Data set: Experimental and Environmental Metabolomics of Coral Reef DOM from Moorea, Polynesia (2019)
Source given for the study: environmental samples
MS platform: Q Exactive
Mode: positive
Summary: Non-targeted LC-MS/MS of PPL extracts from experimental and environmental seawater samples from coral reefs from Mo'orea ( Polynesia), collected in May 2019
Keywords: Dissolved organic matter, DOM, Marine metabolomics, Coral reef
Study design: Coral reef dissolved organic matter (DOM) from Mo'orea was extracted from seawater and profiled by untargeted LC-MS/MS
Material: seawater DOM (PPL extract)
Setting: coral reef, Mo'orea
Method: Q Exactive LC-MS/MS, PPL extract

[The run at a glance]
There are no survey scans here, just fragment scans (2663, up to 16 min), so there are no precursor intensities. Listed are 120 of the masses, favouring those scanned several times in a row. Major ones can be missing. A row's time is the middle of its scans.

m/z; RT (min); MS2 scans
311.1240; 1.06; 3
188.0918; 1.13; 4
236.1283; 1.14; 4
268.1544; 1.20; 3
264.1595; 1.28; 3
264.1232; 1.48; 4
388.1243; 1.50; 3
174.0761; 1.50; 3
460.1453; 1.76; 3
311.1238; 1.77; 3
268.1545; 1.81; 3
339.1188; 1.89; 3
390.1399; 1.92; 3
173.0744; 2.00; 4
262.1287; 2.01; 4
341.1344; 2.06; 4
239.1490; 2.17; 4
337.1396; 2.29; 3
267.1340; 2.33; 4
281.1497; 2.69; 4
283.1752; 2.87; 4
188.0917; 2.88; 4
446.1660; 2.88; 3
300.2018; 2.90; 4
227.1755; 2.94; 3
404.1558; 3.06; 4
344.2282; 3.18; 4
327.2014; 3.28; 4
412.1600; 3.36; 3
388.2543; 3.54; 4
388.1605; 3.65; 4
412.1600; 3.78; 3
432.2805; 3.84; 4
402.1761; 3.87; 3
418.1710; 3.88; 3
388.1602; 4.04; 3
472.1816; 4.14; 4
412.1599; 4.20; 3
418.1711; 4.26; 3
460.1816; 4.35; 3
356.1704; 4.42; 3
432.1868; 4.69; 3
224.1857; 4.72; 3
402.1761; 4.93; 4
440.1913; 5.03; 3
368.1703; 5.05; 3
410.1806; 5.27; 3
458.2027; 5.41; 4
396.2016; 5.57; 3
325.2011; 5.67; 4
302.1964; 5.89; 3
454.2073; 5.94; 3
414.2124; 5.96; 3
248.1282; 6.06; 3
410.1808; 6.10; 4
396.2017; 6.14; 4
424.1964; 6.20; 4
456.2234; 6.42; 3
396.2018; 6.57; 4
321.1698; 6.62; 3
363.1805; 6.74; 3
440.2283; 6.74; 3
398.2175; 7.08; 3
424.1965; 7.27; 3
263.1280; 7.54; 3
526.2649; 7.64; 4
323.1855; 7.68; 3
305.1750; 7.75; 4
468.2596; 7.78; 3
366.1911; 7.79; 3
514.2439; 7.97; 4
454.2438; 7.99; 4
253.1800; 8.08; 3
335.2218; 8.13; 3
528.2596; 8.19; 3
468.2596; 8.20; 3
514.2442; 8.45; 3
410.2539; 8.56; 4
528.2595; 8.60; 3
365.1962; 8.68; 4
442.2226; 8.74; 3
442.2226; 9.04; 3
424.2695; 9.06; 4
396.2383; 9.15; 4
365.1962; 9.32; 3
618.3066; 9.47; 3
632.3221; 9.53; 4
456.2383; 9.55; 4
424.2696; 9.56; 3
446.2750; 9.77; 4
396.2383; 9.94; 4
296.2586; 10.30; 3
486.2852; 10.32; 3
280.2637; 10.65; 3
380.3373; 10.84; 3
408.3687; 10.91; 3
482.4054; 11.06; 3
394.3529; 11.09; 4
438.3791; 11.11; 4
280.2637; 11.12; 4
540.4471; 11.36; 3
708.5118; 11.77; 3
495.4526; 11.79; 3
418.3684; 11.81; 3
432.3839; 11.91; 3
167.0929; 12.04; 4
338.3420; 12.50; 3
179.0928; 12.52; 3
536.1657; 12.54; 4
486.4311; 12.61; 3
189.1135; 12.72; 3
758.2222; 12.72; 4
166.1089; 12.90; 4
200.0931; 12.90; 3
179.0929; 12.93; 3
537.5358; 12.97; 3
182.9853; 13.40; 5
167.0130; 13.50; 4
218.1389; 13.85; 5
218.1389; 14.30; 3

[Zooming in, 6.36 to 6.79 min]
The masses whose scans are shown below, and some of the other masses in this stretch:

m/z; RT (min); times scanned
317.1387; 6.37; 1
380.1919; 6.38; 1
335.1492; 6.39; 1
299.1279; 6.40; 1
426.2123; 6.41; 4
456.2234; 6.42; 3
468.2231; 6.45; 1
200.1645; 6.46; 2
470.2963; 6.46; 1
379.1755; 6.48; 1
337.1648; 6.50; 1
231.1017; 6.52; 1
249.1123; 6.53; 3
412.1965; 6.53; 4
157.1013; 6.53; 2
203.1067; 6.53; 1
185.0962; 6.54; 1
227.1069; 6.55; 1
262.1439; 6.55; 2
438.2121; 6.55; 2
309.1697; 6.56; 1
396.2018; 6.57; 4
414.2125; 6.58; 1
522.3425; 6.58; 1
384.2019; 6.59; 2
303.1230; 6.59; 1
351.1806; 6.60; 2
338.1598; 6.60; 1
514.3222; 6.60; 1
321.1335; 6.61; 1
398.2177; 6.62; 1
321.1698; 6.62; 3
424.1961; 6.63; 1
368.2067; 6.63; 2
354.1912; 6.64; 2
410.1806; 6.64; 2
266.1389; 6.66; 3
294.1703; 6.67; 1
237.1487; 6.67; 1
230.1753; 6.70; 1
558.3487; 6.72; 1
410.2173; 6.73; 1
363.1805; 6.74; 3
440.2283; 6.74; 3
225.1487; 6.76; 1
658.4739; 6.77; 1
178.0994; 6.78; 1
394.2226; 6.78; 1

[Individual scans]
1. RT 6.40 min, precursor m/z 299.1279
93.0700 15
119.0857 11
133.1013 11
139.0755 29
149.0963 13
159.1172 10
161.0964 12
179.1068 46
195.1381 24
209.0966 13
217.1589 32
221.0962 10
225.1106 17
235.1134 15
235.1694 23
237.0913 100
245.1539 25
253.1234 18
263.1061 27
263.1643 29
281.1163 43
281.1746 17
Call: Composition C18H19O4+; not identified further. (p = 1.00).
Annotated peaks:
  93.0700 = C7H9+
  119.0857 = C9H11+
  133.1013 = C10H13+
  139.0755 = C8H11O2+
  149.0963 = C10H13O+
  159.1172 = C12H15+
  161.0964 = C11H13O+
  179.1068 = C11H15O2+
  209.0966 = C15H13O+ loss of C3H6O3
  221.0962 = C16H13O+ loss of C2H6O3
  237.0913 = C16H13O2+ loss of C2H6O2
  253.1234 = C17H17O2+ loss of CH2O2
  263.1061 = C18H15O2+ loss of 2 H2O

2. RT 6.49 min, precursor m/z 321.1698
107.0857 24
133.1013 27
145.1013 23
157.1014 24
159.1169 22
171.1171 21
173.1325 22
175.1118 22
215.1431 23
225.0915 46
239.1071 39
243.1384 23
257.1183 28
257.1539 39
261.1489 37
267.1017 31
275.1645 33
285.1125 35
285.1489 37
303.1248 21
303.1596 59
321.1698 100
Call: Composition C18H25O5+; not identified further. (p = 1.00).
Annotated peaks:
  107.0857 = C8H11+
  133.1013 = C10H13+
  145.1013 = C11H13+
  157.1014 = C12H13+
  159.1169 = C12H15+
  171.1171 = C13H15+
  173.1325 = C13H17+
  175.1118 = C12H15O+
  215.1431 = C15H19O+
  225.0915 = C15H13O2+
  239.1071 = C16H15O2+
  243.1384 = C16H19O2+ loss of C2H6O3
  257.1183 = C16H17O3+
  257.1539 = C17H21O2+ loss of CH2O2 + H2O
  261.1489 = C16H21O3+ loss of C2H4O2
  275.1645 = C17H23O3+ loss of CH2O2
  285.1489 = C18H21O3+ loss of 2 H2O
  303.1596 = C18H23O4+ loss of H2O
  321.1698 = C18H25O5+ (precursor)

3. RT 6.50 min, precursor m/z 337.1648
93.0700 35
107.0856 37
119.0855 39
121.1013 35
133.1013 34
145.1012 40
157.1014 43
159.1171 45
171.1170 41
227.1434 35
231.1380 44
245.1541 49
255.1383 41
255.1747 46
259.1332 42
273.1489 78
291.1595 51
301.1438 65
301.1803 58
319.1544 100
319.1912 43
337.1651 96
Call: Composition C18H25O6+; not identified further. (p = 1.00).
Annotated peaks:
  93.0700 = C7H9+
  107.0856 = C8H11+
  119.0855 = C9H11+
  121.1013 = C9H13+
  133.1013 = C10H13+
  145.1012 = C11H13+
  157.1014 = C12H13+
  159.1171 = C12H15+
  171.1170 = C13H15+
  227.1434 = C16H19O+
  231.1380 = C15H19O2+
  245.1541 = C16H21O2+ loss of C2H4O4
  255.1383 = C17H19O2+
  259.1332 = C16H19O3+ loss of C2H6O3
  273.1489 = C17H21O3+ loss of CH2O2 + H2O
  291.1595 = C17H23O4+ loss of CH2O2
  301.1438 = C18H21O4+ loss of 2 H2O
  319.1544 = C18H23O5+ loss of H2O
  337.1651 = C18H25O6+ (precursor)

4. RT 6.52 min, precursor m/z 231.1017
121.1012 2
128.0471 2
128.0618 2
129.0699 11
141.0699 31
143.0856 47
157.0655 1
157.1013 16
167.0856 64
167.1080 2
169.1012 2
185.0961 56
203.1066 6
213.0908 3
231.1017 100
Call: Composition C14H15O3+; not identified further. (p = 1.00).
Annotated peaks:
  129.0699 = C10H9+
  141.0699 = C11H9+ loss of C3H6O3
  143.0856 = C11H11+ loss of C3H4O3
  157.1013 = C12H13+ loss of C2H2O3
  167.0856 = C13H11+ loss of CH2O2 + H2O
  185.0961 = C13H13O+ loss of CH2O2
  203.1066 = C13H15O2+ loss of CO
  213.0908 = C14H13O2+ loss of H2O
  231.1017 = C14H15O3+ (precursor)

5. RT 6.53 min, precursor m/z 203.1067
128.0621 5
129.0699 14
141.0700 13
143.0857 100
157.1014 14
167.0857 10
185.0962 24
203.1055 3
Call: Composition C13H15O2+; not identified further. (p = 1.00).
Annotated peaks:
  129.0699 = C10H9+ loss of C3H6O2
  141.0700 = C11H9+ loss of C2H6O2
  143.0857 = C11H11+ loss of C2H4O2
  157.1014 = C12H13+ loss of CH2O2
  167.0857 = C13H11+ loss of 2 H2O
  185.0962 = C13H13O+ loss of H2O
  203.1055 = C13H15O2+ (precursor)

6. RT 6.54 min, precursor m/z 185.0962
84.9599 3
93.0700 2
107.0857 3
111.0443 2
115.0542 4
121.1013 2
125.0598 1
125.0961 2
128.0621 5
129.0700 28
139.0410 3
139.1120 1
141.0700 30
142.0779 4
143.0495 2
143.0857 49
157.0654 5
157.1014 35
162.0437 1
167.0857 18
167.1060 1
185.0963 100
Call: Composition C13H13O+; not identified further. (p = 1.00).
Annotated peaks:
  93.0700 = C7H9+ loss of C6H4O
  115.0542 = C9H7+ loss of C4H6O
  129.0700 = C10H9+ loss of C3H4O
  141.0700 = C11H9+ loss of C2H4O
  143.0857 = C11H11+ loss of C2H2O
  157.0654 = C11H9O+ loss of C2H4
  157.1014 = C12H13+ loss of CO
  167.0857 = C13H11+ loss of H2O
  185.0963 = C13H13O+ (precursor)

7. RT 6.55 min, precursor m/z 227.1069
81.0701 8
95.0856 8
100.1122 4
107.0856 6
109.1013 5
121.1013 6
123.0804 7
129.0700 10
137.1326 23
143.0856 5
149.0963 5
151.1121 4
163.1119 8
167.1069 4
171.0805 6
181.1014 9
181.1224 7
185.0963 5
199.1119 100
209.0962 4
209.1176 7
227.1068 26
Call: Composition C15H15O2+; not identified further. (p = 1.00).
Annotated peaks:
  81.0701 = C6H9+
  95.0856 = C7H11+
  107.0856 = C8H11+
  123.0804 = C8H11O+
  129.0700 = C10H9+ loss of C5H6O2
  143.0856 = C11H11+ loss of C4H4O2
  171.0805 = C12H11O+ loss of C3H4O
  181.1014 = C14H13+ loss of CH2O2
  185.0963 = C13H13O+ loss of C2H2O
  199.1119 = C14H15O+ loss of CO
  209.0962 = C15H13O+ loss of H2O
  227.1068 = C15H15O2+ (precursor)

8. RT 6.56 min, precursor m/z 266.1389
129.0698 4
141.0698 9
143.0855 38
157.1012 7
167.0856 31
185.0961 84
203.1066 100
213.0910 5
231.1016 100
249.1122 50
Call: Ion C14H20NO4+, likely [M+NH4]+ of C14H16O4; structure open. (p = 0.95).
Annotated peaks:
  129.0698 = C10H9+
  141.0698 = C11H9+
  143.0855 = C11H11+
  157.1012 = C12H13+
  167.0856 = C13H11+
  185.0961 = C13H13O+
  203.1066 = C13H15O2+ loss of CH5NO2
  213.0910 = C14H13O2+ loss of 2 H2O + NH3
  231.1016 = C14H15O3+ loss of H2O + NH3
  249.1122 = C14H17O4+ loss of NH3

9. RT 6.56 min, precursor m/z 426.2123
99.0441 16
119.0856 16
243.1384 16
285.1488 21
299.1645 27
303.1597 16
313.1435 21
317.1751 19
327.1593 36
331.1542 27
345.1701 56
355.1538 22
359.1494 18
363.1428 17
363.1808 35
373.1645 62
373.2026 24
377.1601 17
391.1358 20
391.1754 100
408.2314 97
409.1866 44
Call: Ion C21H32NO8+, likely [M+NH4]+ of C21H28O8; structure open. (p = 0.97).
Annotated peaks:
  99.0441 = C5H7O2+
  119.0856 = C9H11+
  243.1384 = C16H19O2+
  285.1488 = C18H21O3+
  299.1645 = C19H23O3+
  303.1597 = C18H23O4+
  313.1435 = C19H21O4+
  317.1751 = C19H25O4+
  327.1593 = C20H23O4+
  331.1542 = C19H23O5+
  345.1701 = C20H25O5+
  355.1538 = C21H23O5+
  359.1494 = C20H23O6+
  363.1808 = C20H27O6+ loss of CH5NO2
  373.1645 = C21H25O6+ loss of 2 H2O + NH3
  377.1601 = C20H25O7+
  391.1754 = C21H27O7+ loss of H2O + NH3
  409.1866 = C21H29O8+ loss of NH3

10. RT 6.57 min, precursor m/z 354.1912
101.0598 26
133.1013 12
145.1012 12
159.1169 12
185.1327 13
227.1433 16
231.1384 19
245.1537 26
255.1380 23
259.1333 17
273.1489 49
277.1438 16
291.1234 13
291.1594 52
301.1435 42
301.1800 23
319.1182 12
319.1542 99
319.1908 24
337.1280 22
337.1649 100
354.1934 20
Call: Ion C18H28NO6+, likely [M+NH4]+ of C18H24O6; structure open. (p = 0.99).
Annotated peaks:
  101.0598 = C5H9O2+
  133.1013 = C10H13+
  145.1012 = C11H13+
  159.1169 = C12H15+
  185.1327 = C14H17+
  227.1433 = C16H19O+
  231.1384 = C15H19O2+
  245.1537 = C16H21O2+
  255.1380 = C17H19O2+
  259.1333 = C16H19O3+
  273.1489 = C17H21O3+
  277.1438 = C16H21O4+ loss of C2H7NO2
  291.1234 = C16H19O5+
  291.1594 = C17H23O4+ loss of CH5NO2
  301.1435 = C18H21O4+ loss of 2 H2O + NH3
  319.1542 = C18H23O5+ loss of H2O + NH3
  337.1649 = C18H25O6+ loss of NH3
  354.1934 = C18H28NO6+ (precursor)

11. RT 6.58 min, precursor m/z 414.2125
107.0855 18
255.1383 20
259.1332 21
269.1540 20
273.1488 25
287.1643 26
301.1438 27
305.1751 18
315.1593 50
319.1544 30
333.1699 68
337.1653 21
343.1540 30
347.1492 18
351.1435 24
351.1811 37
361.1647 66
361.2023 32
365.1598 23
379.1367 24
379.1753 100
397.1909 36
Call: Ion C20H32NO8+, likely [M+NH4]+ of C20H28O8; structure open. (p = 0.98).
Annotated peaks:
  107.0855 = C8H11+
  255.1383 = C17H19O2+
  269.1540 = C18H21O2+
  273.1488 = C17H21O3+
  287.1643 = C18H23O3+
  301.1438 = C18H21O4+
  305.1751 = C18H25O4+
  315.1593 = C19H23O4+
  319.1544 = C18H23O5+
  333.1699 = C19H25O5+
  337.1653 = C18H25O6+ loss of C2H7NO2
  343.1540 = C20H23O5+
  347.1492 = C19H23O6+
  351.1435 = C18H23O7+
  351.1811 = C19H27O6+ loss of CH5NO2
  361.1647 = C20H25O6+ loss of 2 H2O + NH3
  365.1598 = C19H25O7+
  379.1753 = C20H27O7+ loss of H2O + NH3

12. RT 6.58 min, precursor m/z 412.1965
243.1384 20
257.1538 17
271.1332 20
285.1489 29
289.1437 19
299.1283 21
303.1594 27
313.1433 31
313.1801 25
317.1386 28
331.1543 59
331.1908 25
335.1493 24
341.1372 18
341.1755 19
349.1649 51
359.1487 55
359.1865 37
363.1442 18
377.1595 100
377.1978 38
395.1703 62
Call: Ion C20H30NO8+, likely [M+NH4]+ of C20H26O8; structure open. (p = 0.97).
Annotated peaks:
  243.1384 = C16H19O2+
  257.1538 = C17H21O2+
  271.1332 = C17H19O3+
  285.1489 = C18H21O3+
  289.1437 = C17H21O4+
  299.1283 = C18H19O4+
  303.1594 = C18H23O4+
  313.1433 = C19H21O4+
  317.1386 = C18H21O5+
  331.1543 = C19H23O5+
  335.1493 = C18H23O6+ loss of C2H7NO2
  349.1649 = C19H25O6+ loss of CH5NO2
  359.1487 = C20H23O6+ loss of 2 H2O + NH3
  363.1442 = C19H23O7+
  377.1595 = C20H25O7+ loss of H2O + NH3
  395.1703 = C20H27O8+ loss of NH3

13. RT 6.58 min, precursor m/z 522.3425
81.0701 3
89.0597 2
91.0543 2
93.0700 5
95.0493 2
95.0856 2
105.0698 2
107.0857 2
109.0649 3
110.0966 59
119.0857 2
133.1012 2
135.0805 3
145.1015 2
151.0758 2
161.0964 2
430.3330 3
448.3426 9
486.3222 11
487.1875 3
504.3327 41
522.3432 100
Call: Composition C29H48NO7+; not identified further. (p = 1.00).
Annotated peaks:
  81.0701 = C6H9+
  93.0700 = C7H9+
  109.0649 = C7H9O+
  110.0966 = C7H12N+
  135.0805 = C9H11O+
  430.3330 = C27H44NO3+ loss of C2H4O4
  448.3426 = C27H46NO4+ loss of C2H2O3
  486.3222 = C29H44NO5+ loss of 2 H2O
  504.3327 = C29H46NO6+ loss of H2O
  522.3432 = C29H48NO7+ (precursor)

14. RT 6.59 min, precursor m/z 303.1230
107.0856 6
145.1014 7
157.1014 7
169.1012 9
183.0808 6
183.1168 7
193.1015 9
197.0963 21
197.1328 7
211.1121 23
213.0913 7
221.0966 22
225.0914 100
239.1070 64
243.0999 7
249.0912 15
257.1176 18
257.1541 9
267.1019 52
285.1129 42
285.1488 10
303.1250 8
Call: Composition C17H19O5+; not identified further. (p = 1.00).
Annotated peaks:
  107.0856 = C8H11+
  145.1014 = C11H13+
  157.1014 = C12H13+
  169.1012 = C13H13+
  183.0808 = C13H11O+
  183.1168 = C14H15+
  193.1015 = C15H13+
  197.0963 = C14H13O+
  197.1328 = C15H17+
  211.1121 = C15H15O+ loss of C2H4O4
  213.0913 = C14H13O2+ loss of C3H6O3
  221.0966 = C16H13O+
  225.0914 = C15H13O2+ loss of C2H6O3
  239.1070 = C16H15O2+ loss of CH2O2 + H2O
  249.0912 = C17H13O2+ loss of 3 H2O
  257.1176 = C16H17O3+ loss of CH2O2
  267.1019 = C17H15O3+ loss of 2 H2O
  285.1129 = C17H17O4+ loss of H2O
  303.1250 = C17H19O5+ (precursor)

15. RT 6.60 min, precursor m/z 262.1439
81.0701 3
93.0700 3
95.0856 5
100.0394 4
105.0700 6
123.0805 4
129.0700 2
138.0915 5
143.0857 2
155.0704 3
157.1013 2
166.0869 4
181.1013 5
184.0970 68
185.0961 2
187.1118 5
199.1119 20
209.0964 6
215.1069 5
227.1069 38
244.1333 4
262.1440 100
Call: Composition C15H20NO3+; not identified further. (p = 1.00).
Annotated peaks:
  81.0701 = C6H9+
  95.0856 = C7H11+
  100.0394 = C4H6NO2+
  105.0700 = C8H9+
  123.0805 = C8H11O+
  138.0915 = C8H12NO+
  155.0704 = C8H11O3+
  166.0869 = C9H12NO2+ loss of C6H8O
  181.1013 = C14H13+
  184.0970 = C9H14NO3+ loss of C6H6
  187.1118 = C13H15O+ loss of C2H5NO2
  199.1119 = C14H15O+ loss of CH5NO2
  209.0964 = C15H13O+ loss of 2 H2O + NH3
  215.1069 = C14H15O2+ loss of CH5NO
  227.1069 = C15H15O2+ loss of H2O + NH3
  244.1333 = C15H18NO2+ loss of H2O
  262.1440 = C15H20NO3+ (precursor)

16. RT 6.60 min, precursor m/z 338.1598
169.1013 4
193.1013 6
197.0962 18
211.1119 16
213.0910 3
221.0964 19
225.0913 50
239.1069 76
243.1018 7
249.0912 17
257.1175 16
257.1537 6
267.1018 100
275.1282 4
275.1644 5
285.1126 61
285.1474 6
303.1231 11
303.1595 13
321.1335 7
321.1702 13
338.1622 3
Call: Ion C17H24NO6+, likely [M+NH4]+ of C17H20O6; structure open. (p = 0.98).
Annotated peaks:
  169.1013 = C13H13+
  193.1013 = C15H13+
  197.0962 = C14H13O+
  211.1119 = C15H15O+
  221.0964 = C16H13O+
  225.0913 = C15H13O2+
  239.1069 = C16H15O2+
  243.1018 = C15H15O3+
  249.0912 = C17H13O2+
  257.1175 = C16H17O3+
  267.1018 = C17H15O3+
  275.1282 = C16H19O4+ loss of CH5NO2
  285.1126 = C17H17O4+ loss of 2 H2O + NH3
  303.1231 = C17H19O5+ loss of H2O + NH3
  321.1335 = C17H21O6+ loss of NH3
  338.1622 = C17H24NO6+ (precursor)

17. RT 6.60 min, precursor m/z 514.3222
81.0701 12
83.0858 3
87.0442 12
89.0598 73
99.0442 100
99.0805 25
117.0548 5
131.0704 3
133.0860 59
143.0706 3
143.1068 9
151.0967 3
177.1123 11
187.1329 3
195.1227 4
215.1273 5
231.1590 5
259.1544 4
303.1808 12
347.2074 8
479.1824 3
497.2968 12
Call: Ion C23H48NO11+, likely [M+NH4]+ of C23H44O11; structure open. (p = 0.96).
Annotated peaks:
  81.0701 = C6H9+
  87.0442 = C4H7O2+
  89.0598 = C4H9O2+
  99.0442 = C5H7O2+
  99.0805 = C6H11O+
  117.0548 = C5H9O3+
  133.0860 = C6H13O3+
  143.1068 = C8H15O2+
  177.1123 = C8H17O4+
  195.1227 = C8H19O5+
  215.1273 = C11H19O4+
  231.1590 = C12H23O4+
  497.2968 = C23H45O11+ loss of NH3

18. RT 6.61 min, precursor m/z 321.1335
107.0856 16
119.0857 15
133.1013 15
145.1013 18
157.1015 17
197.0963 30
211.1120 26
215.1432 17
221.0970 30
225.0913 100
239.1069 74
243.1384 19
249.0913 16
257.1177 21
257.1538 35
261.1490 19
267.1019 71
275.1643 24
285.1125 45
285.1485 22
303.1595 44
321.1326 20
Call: Comes out with scan 16, and together they fit one molecule, C17H20O6, as [M+NH4]+ there and [M+H]+ here. That would make the ion C17H21O6+.
Annotated peaks:
  107.0856 = C8H11+
  119.0857 = C9H11+
  133.1013 = C10H13+
  145.1013 = C11H13+
  157.1015 = C12H13+
  197.0963 = C14H13O+
  211.1120 = C15H15O+
  215.1432 = C15H19O+
  221.0970 = C16H13O+
  225.0913 = C15H13O2+
  239.1069 = C16H15O2+
  243.1384 = C16H19O2+ loss of CH2O4
  249.0913 = C17H13O2+
  257.1177 = C16H17O3+ loss of CH2O2 + H2O
  267.1019 = C17H15O3+ loss of 3 H2O
  285.1125 = C17H17O4+ loss of 2 H2O
  321.1326 = C17H21O6+ (precursor)

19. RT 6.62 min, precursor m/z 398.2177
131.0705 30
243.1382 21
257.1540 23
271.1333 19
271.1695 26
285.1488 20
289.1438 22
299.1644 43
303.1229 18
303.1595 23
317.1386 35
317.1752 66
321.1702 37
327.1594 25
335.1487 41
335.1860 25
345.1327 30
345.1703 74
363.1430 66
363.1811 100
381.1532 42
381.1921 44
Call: Ion C20H32NO7+, likely [M+NH4]+ of C20H28O7; structure open. (p = 0.98).
Annotated peaks:
  131.0705 = C6H11O3+
  257.1540 = C17H21O2+
  271.1333 = C17H19O3+
  271.1695 = C18H23O2+
  285.1488 = C18H21O3+
  289.1438 = C17H21O4+
  299.1644 = C19H23O3+
  303.1229 = C17H19O5+
  303.1595 = C18H23O4+
  317.1386 = C18H21O5+
  317.1752 = C19H25O4+
  321.1702 = C18H25O5+ loss of C2H7NO2
  327.1594 = C20H23O4+
  335.1487 = C18H23O6+
  335.1860 = C19H27O5+ loss of CH5NO2
  345.1703 = C20H25O5+ loss of 2 H2O + NH3
  363.1811 = C20H27O6+ loss of H2O + NH3
  381.1921 = C20H29O7+ loss of NH3

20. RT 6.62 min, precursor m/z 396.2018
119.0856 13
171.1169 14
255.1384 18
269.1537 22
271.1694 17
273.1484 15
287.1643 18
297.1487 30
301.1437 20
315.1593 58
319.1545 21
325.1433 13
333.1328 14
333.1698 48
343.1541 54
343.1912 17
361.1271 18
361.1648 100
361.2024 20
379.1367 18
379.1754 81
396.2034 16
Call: Ion C20H30NO7+, likely [M+NH4]+ of C20H26O7; structure open. (p = 0.98).
Annotated peaks:
  119.0856 = C9H11+
  171.1169 = C13H15+
  255.1384 = C17H19O2+
  269.1537 = C18H21O2+
  271.1694 = C18H23O2+
  273.1484 = C17H21O3+
  287.1643 = C18H23O3+
  297.1487 = C19H21O3+
  301.1437 = C18H21O4+
  315.1593 = C19H23O4+
  319.1545 = C18H23O5+ loss of C2H7NO2
  325.1433 = C20H21O4+
  333.1328 = C18H21O6+
  333.1698 = C19H25O5+ loss of CH5NO2
  343.1541 = C20H23O5+ loss of 2 H2O + NH3
  361.1648 = C20H25O6+ loss of H2O + NH3
  379.1754 = C20H27O7+ loss of NH3
  396.2034 = C20H30NO7+ (precursor)

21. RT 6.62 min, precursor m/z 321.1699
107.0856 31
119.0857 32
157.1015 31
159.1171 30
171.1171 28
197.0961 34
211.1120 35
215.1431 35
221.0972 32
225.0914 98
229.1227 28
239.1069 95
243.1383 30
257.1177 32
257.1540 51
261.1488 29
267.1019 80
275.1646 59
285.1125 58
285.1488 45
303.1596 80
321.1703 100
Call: Composition C18H25O5+; not identified further. (p = 0.99).
Annotated peaks:
  107.0856 = C8H11+
  119.0857 = C9H11+
  157.1015 = C12H13+
  159.1171 = C12H15+
  171.1171 = C13H15+
  211.1120 = C15H15O+
  215.1431 = C15H19O+
  221.0972 = C16H13O+
  225.0914 = C15H13O2+
  229.1227 = C15H17O2+ loss of C3H8O3
  239.1069 = C16H15O2+
  243.1383 = C16H19O2+ loss of C2H6O3
  257.1177 = C16H17O3+
  257.1540 = C17H21O2+ loss of CH2O2 + H2O
  261.1488 = C16H21O3+ loss of C2H4O2
  275.1646 = C17H23O3+ loss of CH2O2
  285.1488 = C18H21O3+ loss of 2 H2O
  303.1596 = C18H23O4+ loss of H2O
  321.1703 = C18H25O5+ (precursor)

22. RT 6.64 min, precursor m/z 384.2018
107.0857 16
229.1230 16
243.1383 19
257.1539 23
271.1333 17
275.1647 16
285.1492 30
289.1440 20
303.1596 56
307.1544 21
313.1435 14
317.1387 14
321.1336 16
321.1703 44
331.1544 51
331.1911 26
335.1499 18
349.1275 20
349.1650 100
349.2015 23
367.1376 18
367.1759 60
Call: Ion C19H30NO7+, likely [M+NH4]+ of C19H26O7; structure open. (p = 0.97).
Annotated peaks:
  107.0857 = C8H11+
  243.1383 = C16H19O2+
  257.1539 = C17H21O2+
  271.1333 = C17H19O3+
  275.1647 = C17H23O3+
  285.1492 = C18H21O3+
  289.1440 = C17H21O4+
  303.1596 = C18H23O4+
  307.1544 = C17H23O5+ loss of C2H7NO2
  313.1435 = C19H21O4+
  317.1387 = C18H21O5+
  321.1336 = C17H21O6+
  321.1703 = C18H25O5+ loss of CH5NO2
  331.1544 = C19H23O5+ loss of 2 H2O + NH3
  335.1499 = C18H23O6+
  349.1650 = C19H25O6+ loss of H2O + NH3
  367.1759 = C19H27O7+ loss of NH3

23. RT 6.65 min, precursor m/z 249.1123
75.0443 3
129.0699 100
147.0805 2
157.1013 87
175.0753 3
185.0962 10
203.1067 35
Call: Composition C14H17O4+; not identified further. (p = 1.00).
Annotated peaks:
  129.0699 = C10H9+
  157.1013 = C12H13+ loss of C2H4O4
  185.0962 = C13H13O+ loss of CH2O2 + H2O
  203.1067 = C13H15O2+ loss of CH2O2

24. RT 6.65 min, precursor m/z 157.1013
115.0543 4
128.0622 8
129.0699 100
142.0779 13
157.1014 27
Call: Composition C12H13+; not identified further. (p = 1.00).
Annotated peaks:
  129.0699 = C10H9+ loss of C2H4
  142.0779 = C11H10+•
  157.1014 = C12H13+ (precursor)

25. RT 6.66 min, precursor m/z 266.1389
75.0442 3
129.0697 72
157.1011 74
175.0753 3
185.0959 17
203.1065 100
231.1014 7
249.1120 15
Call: Composition C14H20NO4+; not identified further. (p = 1.00).
Annotated peaks:
  129.0697 = C10H9+
  157.1011 = C12H13+
  185.0959 = C13H13O+
  203.1065 = C13H15O2+ loss of CH5NO2
  231.1014 = C14H15O3+ loss of H2O + NH3
  249.1120 = C14H17O4+ loss of NH3

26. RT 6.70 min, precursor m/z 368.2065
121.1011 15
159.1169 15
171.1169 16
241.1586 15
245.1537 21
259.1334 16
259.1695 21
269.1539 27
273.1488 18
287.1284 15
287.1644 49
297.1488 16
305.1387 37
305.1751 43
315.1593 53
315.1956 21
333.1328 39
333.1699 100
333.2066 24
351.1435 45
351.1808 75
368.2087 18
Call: Ion C19H30NO6+, likely [M+NH4]+ of C19H26O6; structure open. (p = 1.00).
Annotated peaks:
  121.1011 = C9H13+
  159.1169 = C12H15+
  171.1169 = C13H15+
  241.1586 = C17H21O+
  245.1537 = C16H21O2+
  259.1334 = C16H19O3+
  259.1695 = C17H23O2+
  269.1539 = C18H21O2+
  273.1488 = C17H21O3+
  287.1284 = C17H19O4+
  287.1644 = C18H23O3+
  297.1488 = C19H21O3+
  305.1387 = C17H21O5+
  305.1751 = C18H25O4+ loss of CH5NO2
  315.1593 = C19H23O4+ loss of 2 H2O + NH3
  333.1699 = C19H25O5+ loss of H2O + NH3
  351.1808 = C19H27O6+ loss of NH3
  368.2087 = C19H30NO6+ (precursor)

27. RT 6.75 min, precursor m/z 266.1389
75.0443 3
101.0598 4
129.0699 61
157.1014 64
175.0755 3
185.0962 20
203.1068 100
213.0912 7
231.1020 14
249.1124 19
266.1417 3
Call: Composition C14H20NO4+; not identified further. (p = 1.00).
Annotated peaks:
  101.0598 = C5H9O2+
  129.0699 = C10H9+
  157.1014 = C12H13+
  185.0962 = C13H13O+
  203.1068 = C13H15O2+ loss of CH5NO2
  213.0912 = C14H13O2+ loss of 2 H2O + NH3
  231.1020 = C14H15O3+ loss of H2O + NH3
  249.1124 = C14H17O4+ loss of NH3
  266.1417 = C14H20NO4+ (precursor)

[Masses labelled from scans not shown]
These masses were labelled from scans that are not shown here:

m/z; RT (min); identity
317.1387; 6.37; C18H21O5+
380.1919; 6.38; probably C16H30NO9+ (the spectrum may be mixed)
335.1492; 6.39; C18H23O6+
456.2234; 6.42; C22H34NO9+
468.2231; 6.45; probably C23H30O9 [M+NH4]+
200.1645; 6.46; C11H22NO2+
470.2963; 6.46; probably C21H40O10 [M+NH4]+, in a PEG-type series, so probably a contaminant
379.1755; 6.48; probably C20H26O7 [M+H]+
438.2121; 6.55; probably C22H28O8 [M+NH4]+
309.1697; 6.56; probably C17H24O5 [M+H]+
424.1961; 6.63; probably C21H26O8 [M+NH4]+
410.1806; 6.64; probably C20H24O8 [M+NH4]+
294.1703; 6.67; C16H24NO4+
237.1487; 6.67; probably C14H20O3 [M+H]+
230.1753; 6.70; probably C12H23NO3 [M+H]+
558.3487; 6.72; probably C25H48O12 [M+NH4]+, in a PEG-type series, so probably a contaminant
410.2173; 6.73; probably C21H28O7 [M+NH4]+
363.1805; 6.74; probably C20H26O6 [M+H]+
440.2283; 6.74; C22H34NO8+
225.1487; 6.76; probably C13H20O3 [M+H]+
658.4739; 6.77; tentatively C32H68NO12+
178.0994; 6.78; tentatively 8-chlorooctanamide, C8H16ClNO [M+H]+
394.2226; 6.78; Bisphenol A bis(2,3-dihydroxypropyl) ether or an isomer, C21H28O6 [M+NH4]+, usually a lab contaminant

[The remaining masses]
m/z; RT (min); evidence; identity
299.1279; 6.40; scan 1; C18H19O4+
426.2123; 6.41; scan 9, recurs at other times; probably C21H28O8 [M+NH4]+ (perhaps background, or a peak's tail)
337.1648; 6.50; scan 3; C18H25O6+
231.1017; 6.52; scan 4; C14H15O3+
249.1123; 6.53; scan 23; C14H17O4+
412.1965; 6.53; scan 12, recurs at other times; probably C20H26O8 [M+NH4]+ (perhaps background, or a peak's tail)
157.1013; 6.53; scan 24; C12H13+
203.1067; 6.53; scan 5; C13H15O2+
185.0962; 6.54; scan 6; C13H13O+
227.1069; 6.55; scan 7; C15H15O2+
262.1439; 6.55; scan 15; C15H20NO3+
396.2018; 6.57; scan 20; probably C20H26O7 [M+NH4]+
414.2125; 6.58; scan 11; probably C20H28O8 [M+NH4]+
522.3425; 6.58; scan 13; C29H48NO7+
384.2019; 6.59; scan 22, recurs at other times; probably C19H26O7 [M+NH4]+ (perhaps background, or a peak's tail)
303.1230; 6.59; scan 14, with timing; probably [M+H-H2O]+ of the molecule that gives 338.1598 (C17H20O6)
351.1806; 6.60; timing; probably [M+H]+ of the molecule that gives 368.2067 (C19H26O6)
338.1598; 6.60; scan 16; probably C17H20O6 [M+NH4]+
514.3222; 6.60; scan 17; probably C23H44O11 [M+NH4]+, in a PEG-type series, so probably a contaminant
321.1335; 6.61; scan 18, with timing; probably [M+H]+ of the molecule that gives 338.1598 (C17H20O6)
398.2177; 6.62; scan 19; probably C20H28O7 [M+NH4]+
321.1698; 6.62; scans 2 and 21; C18H25O5+
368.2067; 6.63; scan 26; probably C19H26O6 [M+NH4]+
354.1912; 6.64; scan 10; probably C18H24O6 [M+NH4]+
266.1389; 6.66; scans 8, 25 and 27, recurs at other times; probably C14H16O4 [M+NH4]+ (perhaps background, or a peak's tail)

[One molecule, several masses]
- At 6.60 min, 3 masses probably come from one molecule, C17H20O6: 338.1598 [M+NH4]+, 321.1335 [M+H]+ and 303.1230 [M+H-H2O]+.
- At 6.63 min, 2 masses probably come from one molecule, C19H26O6: 368.2067 [M+NH4]+ and 351.1806 [M+H]+.